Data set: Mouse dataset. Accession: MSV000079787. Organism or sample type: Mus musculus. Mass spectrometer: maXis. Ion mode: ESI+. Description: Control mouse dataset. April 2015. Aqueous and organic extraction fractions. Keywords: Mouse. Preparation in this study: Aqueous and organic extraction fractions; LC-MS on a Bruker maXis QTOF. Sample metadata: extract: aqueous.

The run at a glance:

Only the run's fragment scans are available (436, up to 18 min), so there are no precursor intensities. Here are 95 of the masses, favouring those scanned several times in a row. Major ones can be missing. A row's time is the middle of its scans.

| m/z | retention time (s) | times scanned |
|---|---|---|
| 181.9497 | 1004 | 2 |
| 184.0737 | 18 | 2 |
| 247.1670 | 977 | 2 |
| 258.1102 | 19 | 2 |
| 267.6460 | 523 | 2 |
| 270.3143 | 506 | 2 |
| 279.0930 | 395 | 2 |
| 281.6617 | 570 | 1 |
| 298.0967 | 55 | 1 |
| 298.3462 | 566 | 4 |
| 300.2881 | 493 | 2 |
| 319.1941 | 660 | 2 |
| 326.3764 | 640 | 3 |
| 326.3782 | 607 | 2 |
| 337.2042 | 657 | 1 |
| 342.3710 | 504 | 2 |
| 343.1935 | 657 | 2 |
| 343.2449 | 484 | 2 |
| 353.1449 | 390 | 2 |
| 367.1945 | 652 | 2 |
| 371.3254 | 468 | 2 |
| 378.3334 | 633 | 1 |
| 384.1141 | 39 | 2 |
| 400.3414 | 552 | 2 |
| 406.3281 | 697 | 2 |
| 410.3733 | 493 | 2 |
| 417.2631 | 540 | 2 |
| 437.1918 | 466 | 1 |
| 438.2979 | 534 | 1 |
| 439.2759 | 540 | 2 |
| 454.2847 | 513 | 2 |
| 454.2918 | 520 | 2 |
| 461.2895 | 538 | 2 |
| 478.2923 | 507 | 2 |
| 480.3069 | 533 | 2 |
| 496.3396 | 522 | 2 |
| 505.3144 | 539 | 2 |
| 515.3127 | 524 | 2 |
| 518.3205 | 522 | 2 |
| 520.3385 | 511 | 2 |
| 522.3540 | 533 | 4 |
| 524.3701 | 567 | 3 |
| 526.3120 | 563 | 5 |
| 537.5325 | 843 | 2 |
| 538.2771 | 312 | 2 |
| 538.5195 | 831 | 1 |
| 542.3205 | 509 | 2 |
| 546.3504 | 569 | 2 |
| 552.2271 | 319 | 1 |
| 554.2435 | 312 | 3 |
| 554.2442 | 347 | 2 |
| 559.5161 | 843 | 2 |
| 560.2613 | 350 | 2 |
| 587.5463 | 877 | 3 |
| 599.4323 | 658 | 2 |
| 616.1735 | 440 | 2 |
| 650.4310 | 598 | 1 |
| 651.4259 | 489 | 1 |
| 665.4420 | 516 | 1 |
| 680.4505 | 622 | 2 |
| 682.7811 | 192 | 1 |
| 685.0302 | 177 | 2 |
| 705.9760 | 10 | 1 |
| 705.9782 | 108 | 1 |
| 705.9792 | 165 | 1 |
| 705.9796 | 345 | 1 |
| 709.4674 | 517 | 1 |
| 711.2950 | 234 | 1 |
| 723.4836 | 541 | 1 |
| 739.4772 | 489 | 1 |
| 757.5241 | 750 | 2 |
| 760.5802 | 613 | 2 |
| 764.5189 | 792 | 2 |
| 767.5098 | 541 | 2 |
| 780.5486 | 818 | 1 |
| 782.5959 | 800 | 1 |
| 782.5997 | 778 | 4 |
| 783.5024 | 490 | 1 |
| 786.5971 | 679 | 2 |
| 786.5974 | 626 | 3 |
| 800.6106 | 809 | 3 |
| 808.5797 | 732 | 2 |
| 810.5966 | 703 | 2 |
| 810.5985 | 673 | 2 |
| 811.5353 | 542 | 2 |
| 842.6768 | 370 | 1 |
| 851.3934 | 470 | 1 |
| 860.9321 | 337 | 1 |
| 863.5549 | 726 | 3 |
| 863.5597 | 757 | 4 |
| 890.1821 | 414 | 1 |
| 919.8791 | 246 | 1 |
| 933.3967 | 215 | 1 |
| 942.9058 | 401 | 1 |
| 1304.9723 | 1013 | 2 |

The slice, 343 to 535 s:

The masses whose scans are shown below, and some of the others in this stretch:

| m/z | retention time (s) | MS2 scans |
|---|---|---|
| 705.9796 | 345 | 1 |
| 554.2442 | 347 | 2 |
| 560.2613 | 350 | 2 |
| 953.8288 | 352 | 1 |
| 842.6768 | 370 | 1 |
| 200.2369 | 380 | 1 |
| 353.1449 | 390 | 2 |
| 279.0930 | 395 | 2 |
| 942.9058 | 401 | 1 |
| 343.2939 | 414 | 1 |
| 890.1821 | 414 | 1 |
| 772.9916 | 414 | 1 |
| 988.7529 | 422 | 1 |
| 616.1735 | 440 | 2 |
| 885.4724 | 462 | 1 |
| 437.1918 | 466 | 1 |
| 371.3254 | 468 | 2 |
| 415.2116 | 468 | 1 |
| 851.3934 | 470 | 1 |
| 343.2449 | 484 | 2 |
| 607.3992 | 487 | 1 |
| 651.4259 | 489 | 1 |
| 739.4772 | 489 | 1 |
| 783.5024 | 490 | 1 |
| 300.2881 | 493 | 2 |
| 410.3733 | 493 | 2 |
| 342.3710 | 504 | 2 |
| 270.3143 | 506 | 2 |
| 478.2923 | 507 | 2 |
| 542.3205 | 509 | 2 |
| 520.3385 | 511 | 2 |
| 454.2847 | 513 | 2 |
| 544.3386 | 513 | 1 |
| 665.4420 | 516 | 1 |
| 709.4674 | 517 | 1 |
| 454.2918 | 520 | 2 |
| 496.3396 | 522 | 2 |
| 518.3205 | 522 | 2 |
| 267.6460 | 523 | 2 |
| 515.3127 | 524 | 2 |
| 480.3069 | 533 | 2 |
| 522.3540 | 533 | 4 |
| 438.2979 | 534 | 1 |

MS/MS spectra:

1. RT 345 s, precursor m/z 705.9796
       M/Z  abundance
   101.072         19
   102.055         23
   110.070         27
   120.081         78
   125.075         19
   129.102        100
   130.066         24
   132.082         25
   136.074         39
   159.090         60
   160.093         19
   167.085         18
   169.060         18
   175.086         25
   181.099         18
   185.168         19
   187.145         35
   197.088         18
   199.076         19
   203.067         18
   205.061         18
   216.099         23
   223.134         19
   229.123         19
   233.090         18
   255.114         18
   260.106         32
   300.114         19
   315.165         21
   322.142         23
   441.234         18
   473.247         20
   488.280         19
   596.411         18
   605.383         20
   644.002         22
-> Small ions: 120.081 C8H10N+, 102.055 C4H8NO2+. No confident formula. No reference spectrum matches.

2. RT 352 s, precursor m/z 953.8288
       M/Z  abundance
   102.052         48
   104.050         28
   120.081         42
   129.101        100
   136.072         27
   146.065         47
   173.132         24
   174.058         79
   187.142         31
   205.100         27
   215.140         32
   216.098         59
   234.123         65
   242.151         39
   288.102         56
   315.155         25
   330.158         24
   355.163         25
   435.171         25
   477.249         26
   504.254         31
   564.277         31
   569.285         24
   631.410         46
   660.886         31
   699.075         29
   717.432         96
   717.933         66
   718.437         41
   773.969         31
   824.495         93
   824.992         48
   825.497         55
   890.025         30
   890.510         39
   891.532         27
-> Small ions: 173.132 C13H17+, 120.081 C8H10N+, 104.050 C7H6N+. No confident formula. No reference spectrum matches.

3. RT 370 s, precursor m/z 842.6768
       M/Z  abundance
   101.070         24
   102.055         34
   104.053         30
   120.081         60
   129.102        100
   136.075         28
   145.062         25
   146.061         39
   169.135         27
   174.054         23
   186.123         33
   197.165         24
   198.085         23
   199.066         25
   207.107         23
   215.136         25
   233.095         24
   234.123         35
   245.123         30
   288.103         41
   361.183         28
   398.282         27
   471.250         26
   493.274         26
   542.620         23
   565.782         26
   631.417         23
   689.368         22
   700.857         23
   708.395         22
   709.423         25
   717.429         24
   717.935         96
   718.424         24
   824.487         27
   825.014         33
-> Small ions: 120.081 C8H10N+, 102.055 C4H8NO2+, 101.070 C4H9N2O+. No confident formula. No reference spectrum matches.

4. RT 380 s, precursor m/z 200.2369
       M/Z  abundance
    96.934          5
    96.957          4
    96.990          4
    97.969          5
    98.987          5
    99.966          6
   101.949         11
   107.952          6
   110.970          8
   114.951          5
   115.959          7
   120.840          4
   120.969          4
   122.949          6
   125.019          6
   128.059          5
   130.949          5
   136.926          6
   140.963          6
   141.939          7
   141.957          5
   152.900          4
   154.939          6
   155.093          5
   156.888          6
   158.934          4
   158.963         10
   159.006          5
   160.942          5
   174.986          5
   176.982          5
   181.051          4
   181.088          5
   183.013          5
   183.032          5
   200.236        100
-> Tentative composition C13H30N+.

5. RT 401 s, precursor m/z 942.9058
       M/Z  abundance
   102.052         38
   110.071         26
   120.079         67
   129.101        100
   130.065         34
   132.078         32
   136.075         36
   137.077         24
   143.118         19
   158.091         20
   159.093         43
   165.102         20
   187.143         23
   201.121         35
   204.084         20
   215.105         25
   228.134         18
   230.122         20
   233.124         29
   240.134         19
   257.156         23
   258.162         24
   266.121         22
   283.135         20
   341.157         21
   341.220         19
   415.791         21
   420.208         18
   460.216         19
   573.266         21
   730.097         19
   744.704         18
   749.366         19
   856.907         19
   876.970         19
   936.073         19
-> Precursor loses C3H2O3 to 856.907. Small ions: 143.118 C7H15N2O+, 130.065 C9H8N+. No confident formula. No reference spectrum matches.

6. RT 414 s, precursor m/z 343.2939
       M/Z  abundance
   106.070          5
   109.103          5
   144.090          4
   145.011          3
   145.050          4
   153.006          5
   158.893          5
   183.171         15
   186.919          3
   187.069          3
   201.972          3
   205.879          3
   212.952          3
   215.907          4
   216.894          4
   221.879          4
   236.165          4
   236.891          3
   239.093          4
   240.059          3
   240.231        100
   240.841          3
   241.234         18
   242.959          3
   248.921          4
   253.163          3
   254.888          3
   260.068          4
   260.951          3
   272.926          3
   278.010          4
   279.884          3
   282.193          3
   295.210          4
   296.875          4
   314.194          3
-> The ion is C19H39N2O3+. Confidence 0.99.
Fragment ions: 240.231: C15H30NO+

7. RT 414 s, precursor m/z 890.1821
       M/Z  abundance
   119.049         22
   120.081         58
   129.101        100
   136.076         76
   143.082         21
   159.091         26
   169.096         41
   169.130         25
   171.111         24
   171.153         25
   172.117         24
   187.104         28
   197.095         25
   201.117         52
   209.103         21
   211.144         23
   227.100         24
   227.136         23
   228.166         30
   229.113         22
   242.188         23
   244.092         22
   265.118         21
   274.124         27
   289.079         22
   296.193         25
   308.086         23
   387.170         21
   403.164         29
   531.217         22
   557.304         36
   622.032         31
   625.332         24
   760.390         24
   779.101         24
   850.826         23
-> Small ions: 172.117 C6H14N5O+, 159.091 C10H11N2+, 120.081 C8H10N+. No confident formula. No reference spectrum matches.

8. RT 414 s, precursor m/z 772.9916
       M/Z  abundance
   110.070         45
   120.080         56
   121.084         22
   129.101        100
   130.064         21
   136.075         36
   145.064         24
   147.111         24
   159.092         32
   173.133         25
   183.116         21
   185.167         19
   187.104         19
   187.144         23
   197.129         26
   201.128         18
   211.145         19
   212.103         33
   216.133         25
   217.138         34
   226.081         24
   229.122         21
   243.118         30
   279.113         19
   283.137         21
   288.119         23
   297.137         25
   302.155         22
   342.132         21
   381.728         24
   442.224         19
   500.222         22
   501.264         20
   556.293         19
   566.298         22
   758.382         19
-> Small ions: 173.133 C13H17+, 147.111 C6H15N2O2+, 120.080 C8H10N+. No confident formula. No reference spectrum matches.

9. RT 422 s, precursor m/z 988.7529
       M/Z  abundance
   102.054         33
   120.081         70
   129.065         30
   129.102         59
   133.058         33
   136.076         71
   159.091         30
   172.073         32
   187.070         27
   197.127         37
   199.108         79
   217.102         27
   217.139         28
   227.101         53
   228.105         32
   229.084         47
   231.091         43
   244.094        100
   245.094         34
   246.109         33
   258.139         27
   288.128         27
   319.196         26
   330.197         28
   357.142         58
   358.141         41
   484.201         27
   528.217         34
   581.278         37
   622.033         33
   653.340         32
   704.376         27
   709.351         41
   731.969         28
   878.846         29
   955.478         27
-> Small ions: 136.076 C8H10NO+, 129.065 C5H9N2O2+, 120.081 C8H10N+, 102.054 C4H8NO2+. No confident formula. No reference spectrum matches.

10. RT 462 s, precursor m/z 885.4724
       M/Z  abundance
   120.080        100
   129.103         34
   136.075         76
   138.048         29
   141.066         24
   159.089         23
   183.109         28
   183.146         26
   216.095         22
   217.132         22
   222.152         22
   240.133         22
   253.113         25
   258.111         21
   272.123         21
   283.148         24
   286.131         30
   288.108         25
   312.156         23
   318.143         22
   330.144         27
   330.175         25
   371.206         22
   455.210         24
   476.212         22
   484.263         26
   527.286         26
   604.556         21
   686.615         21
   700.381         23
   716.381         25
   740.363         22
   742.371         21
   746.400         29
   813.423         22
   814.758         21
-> Small ions: 129.103 C6H13N2O+, 120.080 C8H10N+. No confident formula. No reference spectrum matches.

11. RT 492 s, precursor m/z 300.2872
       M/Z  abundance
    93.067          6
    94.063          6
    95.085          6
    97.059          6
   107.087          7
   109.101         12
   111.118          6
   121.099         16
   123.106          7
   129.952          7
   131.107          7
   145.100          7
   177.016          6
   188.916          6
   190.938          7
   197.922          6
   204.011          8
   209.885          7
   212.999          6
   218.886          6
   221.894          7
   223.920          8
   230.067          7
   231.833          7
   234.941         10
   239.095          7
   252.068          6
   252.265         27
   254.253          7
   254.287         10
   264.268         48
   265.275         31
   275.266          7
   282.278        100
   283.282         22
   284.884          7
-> The ion is C18H38NO2+. Confidence 0.94.
Fragment ions: 282.278: C18H36NO+ | 264.268: C18H34N+ | 131.107: C7H15O2+ | 109.101: C8H13+ | 95.085: C7H11+

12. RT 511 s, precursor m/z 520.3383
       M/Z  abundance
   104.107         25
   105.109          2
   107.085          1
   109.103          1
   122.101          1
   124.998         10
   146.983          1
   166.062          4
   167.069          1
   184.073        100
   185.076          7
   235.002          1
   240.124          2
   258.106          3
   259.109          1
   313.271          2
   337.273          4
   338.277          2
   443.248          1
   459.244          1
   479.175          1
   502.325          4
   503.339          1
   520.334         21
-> Lipid: LPC 18:2 (C26H50NO7P, [M+H]+).
Fragment ions: 520.334: C26H51NO7P+ precursor | 337.273: C21H37O3+ | 184.073: C5H15NO4P+ | 124.998: C2H6O4P+ | 104.107: C5H14NO+

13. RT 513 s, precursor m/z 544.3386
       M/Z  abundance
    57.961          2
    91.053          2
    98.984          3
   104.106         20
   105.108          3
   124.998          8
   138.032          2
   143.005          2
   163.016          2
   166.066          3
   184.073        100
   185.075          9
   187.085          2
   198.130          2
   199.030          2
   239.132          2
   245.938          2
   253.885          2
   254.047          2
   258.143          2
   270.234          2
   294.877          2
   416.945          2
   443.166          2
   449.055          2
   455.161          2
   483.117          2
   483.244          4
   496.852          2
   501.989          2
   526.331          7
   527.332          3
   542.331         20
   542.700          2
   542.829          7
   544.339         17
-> Lipid: LPC 20:4 (C28H50NO7P, [M+H]+).
Fragment ions: 544.339: C28H51NO7P+ precursor | 526.331: C28H49NO6P+ | 184.073: C5H15NO4P+ | 124.998: C2H6O4P+ | 104.106: C5H14NO+

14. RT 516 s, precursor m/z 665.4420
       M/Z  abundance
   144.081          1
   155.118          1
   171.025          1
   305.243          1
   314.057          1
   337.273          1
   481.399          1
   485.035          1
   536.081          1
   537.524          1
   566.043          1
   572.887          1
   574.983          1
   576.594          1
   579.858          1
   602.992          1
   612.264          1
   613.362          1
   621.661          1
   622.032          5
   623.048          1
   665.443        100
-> Small ions: 155.118 C8H15N2O+, 144.081 C10H10N+. No confident formula. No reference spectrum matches.

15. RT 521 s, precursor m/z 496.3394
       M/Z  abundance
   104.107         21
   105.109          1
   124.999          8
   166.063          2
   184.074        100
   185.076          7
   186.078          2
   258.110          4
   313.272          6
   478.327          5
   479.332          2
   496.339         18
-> Lipid: LPC 16:0 (C24H50NO7P, [M+H]+).
Fragment ions: 496.339: C24H51NO7P+ precursor | 478.327: C24H49NO6P+ | 313.272: C19H37O3+ | 124.999: C2H6O4P+ | 104.107: C5H14NO+

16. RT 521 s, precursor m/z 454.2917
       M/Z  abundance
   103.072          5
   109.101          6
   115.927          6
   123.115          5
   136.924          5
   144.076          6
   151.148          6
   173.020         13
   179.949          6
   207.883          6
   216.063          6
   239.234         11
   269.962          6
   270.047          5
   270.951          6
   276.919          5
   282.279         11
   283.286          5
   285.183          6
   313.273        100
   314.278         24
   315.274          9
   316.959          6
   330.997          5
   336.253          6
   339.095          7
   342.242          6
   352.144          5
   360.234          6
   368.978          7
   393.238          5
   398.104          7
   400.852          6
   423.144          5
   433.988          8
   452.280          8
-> lysophosphatidylethanolamine; LPE 16:0; C21H44NO7P; [M+H]+.
Fragment ions: 393.238: C19H38O6P+ | 342.242: C15H37NO5P+ | 336.253: C20H34NO3+ | 313.273: C19H37O3+ | 285.183: C12H30O5P+ | 282.279: C18H36NO+ | 239.234: C16H31O+ | 216.063: C5H15NO6P+ | 173.020: C3H10O6P+ | 151.148: C11H19+ | 109.101: C8H13+

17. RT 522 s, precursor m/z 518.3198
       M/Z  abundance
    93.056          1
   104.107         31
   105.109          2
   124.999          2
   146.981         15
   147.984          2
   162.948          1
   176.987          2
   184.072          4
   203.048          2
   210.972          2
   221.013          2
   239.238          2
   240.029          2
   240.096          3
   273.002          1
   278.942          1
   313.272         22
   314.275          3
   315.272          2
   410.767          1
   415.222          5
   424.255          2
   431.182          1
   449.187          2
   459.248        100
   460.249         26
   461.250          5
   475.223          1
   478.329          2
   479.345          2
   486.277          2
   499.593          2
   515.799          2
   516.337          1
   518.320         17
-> Elutes with scan 15, and the two masses fit one molecule, C24H50NO7P, as [M+H]+ there and [M+Na]+ here. Lipid LPC 16:0 (C24H50NO7P, [M+Na]+); chains and positions are not fixed. Confidence 0.94.
Fragment ions: 518.320: C24H50NNaO7P+ precursor | 459.248: C21H41NaO7P+ | 415.222: C19H37NaO6P+ | 313.272: C19H37O3+ | 146.981: C2H5NaO4P+ | 104.107: C5H14NO+

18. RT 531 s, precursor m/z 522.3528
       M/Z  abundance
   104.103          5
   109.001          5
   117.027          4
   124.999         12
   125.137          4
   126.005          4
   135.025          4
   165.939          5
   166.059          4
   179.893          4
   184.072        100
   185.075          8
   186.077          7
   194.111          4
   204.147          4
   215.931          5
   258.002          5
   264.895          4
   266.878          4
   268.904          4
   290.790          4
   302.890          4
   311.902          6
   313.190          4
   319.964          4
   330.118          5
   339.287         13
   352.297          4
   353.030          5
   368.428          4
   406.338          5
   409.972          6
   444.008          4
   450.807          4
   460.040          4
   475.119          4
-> The ion is C26H53NO7P+. Confidence 0.99.
Fragment ions: 339.287: C21H39O3+ | 184.072: C5H15NO4P+ | 124.999: C2H6O4P+

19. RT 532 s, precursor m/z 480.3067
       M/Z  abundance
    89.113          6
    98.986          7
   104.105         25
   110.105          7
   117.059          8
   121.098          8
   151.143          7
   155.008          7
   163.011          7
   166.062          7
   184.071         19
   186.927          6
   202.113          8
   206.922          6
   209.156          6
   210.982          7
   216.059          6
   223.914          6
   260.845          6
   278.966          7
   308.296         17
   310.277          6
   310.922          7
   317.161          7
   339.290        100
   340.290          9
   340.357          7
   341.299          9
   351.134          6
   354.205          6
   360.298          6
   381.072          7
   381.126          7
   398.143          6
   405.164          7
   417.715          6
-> The ion is C23H47NO7P+. Confidence 1.00. Likely class: Glycerophospholipids.
Fragment ions: 354.205: C15H33NO6P+ | 340.357: C22H46NO+ | 339.290: C21H39O3+ | 308.296: C20H38NO+ | 166.062: C5H13NO3P+ | 104.105: C5H14NO+

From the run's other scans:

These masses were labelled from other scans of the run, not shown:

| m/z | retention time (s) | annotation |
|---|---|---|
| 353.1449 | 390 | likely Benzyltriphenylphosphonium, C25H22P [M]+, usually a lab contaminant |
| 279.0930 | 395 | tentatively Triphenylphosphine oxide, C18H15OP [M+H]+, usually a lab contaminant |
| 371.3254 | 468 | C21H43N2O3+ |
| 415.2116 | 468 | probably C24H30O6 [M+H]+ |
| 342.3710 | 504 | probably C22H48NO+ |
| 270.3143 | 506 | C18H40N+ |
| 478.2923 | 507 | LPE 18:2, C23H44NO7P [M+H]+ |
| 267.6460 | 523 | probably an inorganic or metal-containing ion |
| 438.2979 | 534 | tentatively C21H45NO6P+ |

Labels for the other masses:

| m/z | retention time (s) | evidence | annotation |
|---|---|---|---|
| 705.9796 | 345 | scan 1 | unassigned |
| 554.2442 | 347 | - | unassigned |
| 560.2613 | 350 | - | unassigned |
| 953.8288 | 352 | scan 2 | unassigned |
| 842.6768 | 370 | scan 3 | unassigned |
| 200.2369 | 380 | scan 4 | tentatively C13H30N+ |
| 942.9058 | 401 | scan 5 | unassigned |
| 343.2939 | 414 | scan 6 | C19H39N2O3+ |
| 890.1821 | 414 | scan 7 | unassigned |
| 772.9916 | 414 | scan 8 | unassigned |
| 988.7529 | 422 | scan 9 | unassigned |
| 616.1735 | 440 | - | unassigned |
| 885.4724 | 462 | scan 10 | unassigned |
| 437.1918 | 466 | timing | probably [M+Na]+ of the molecule that gives 415.2116 (C24H30O6) |
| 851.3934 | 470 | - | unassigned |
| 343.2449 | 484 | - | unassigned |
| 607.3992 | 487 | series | probably an ethoxylated polymer, in a series with steps of C2H4O |
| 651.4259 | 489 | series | probably an ethoxylated polymer, in a series with steps of C2H4O |
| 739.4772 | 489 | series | probably an ethoxylated polymer, in a series with steps of C2H4O |
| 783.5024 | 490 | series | probably an ethoxylated polymer, in a series with steps of C2H4O |
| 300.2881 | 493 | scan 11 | C18H38NO2+ |
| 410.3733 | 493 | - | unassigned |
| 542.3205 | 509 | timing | probably [M+Na]+ of the molecule that gives 520.3385 (LPC 18:2) |
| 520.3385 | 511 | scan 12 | LPC 18:2, C26H50NO7P [M+H]+ |
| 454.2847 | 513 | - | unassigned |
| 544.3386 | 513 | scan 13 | LPC 20:4, C28H50NO7P [M+H]+ |
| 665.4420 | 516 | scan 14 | unassigned |
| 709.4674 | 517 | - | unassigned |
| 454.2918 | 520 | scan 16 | LPE 16:0, C21H44NO7P [M+H]+ |
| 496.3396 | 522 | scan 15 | LPC 16:0, C24H50NO7P [M+H]+ |
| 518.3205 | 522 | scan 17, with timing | probably [M+Na]+ of the molecule that gives 496.3396 (LPC 16:0) |
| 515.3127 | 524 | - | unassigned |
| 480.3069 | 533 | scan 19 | C23H47NO7P+ |
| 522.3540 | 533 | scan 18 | C26H53NO7P+ |

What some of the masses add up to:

- At 468 s, 2 masses probably come from one molecule, C24H30O6: 415.2116 [M+H]+ and 437.1918 [M+Na]+.
- At 511 s, 2 masses probably come from one molecule, LPC 18:2 (C26H50NO7P): 520.3385 [M+H]+ and 542.3205 [M+Na]+.
- At 522 s, 2 masses probably come from one molecule, LPC 16:0 (C24H50NO7P): 496.3396 [M+H]+ and 518.3205 [M+Na]+.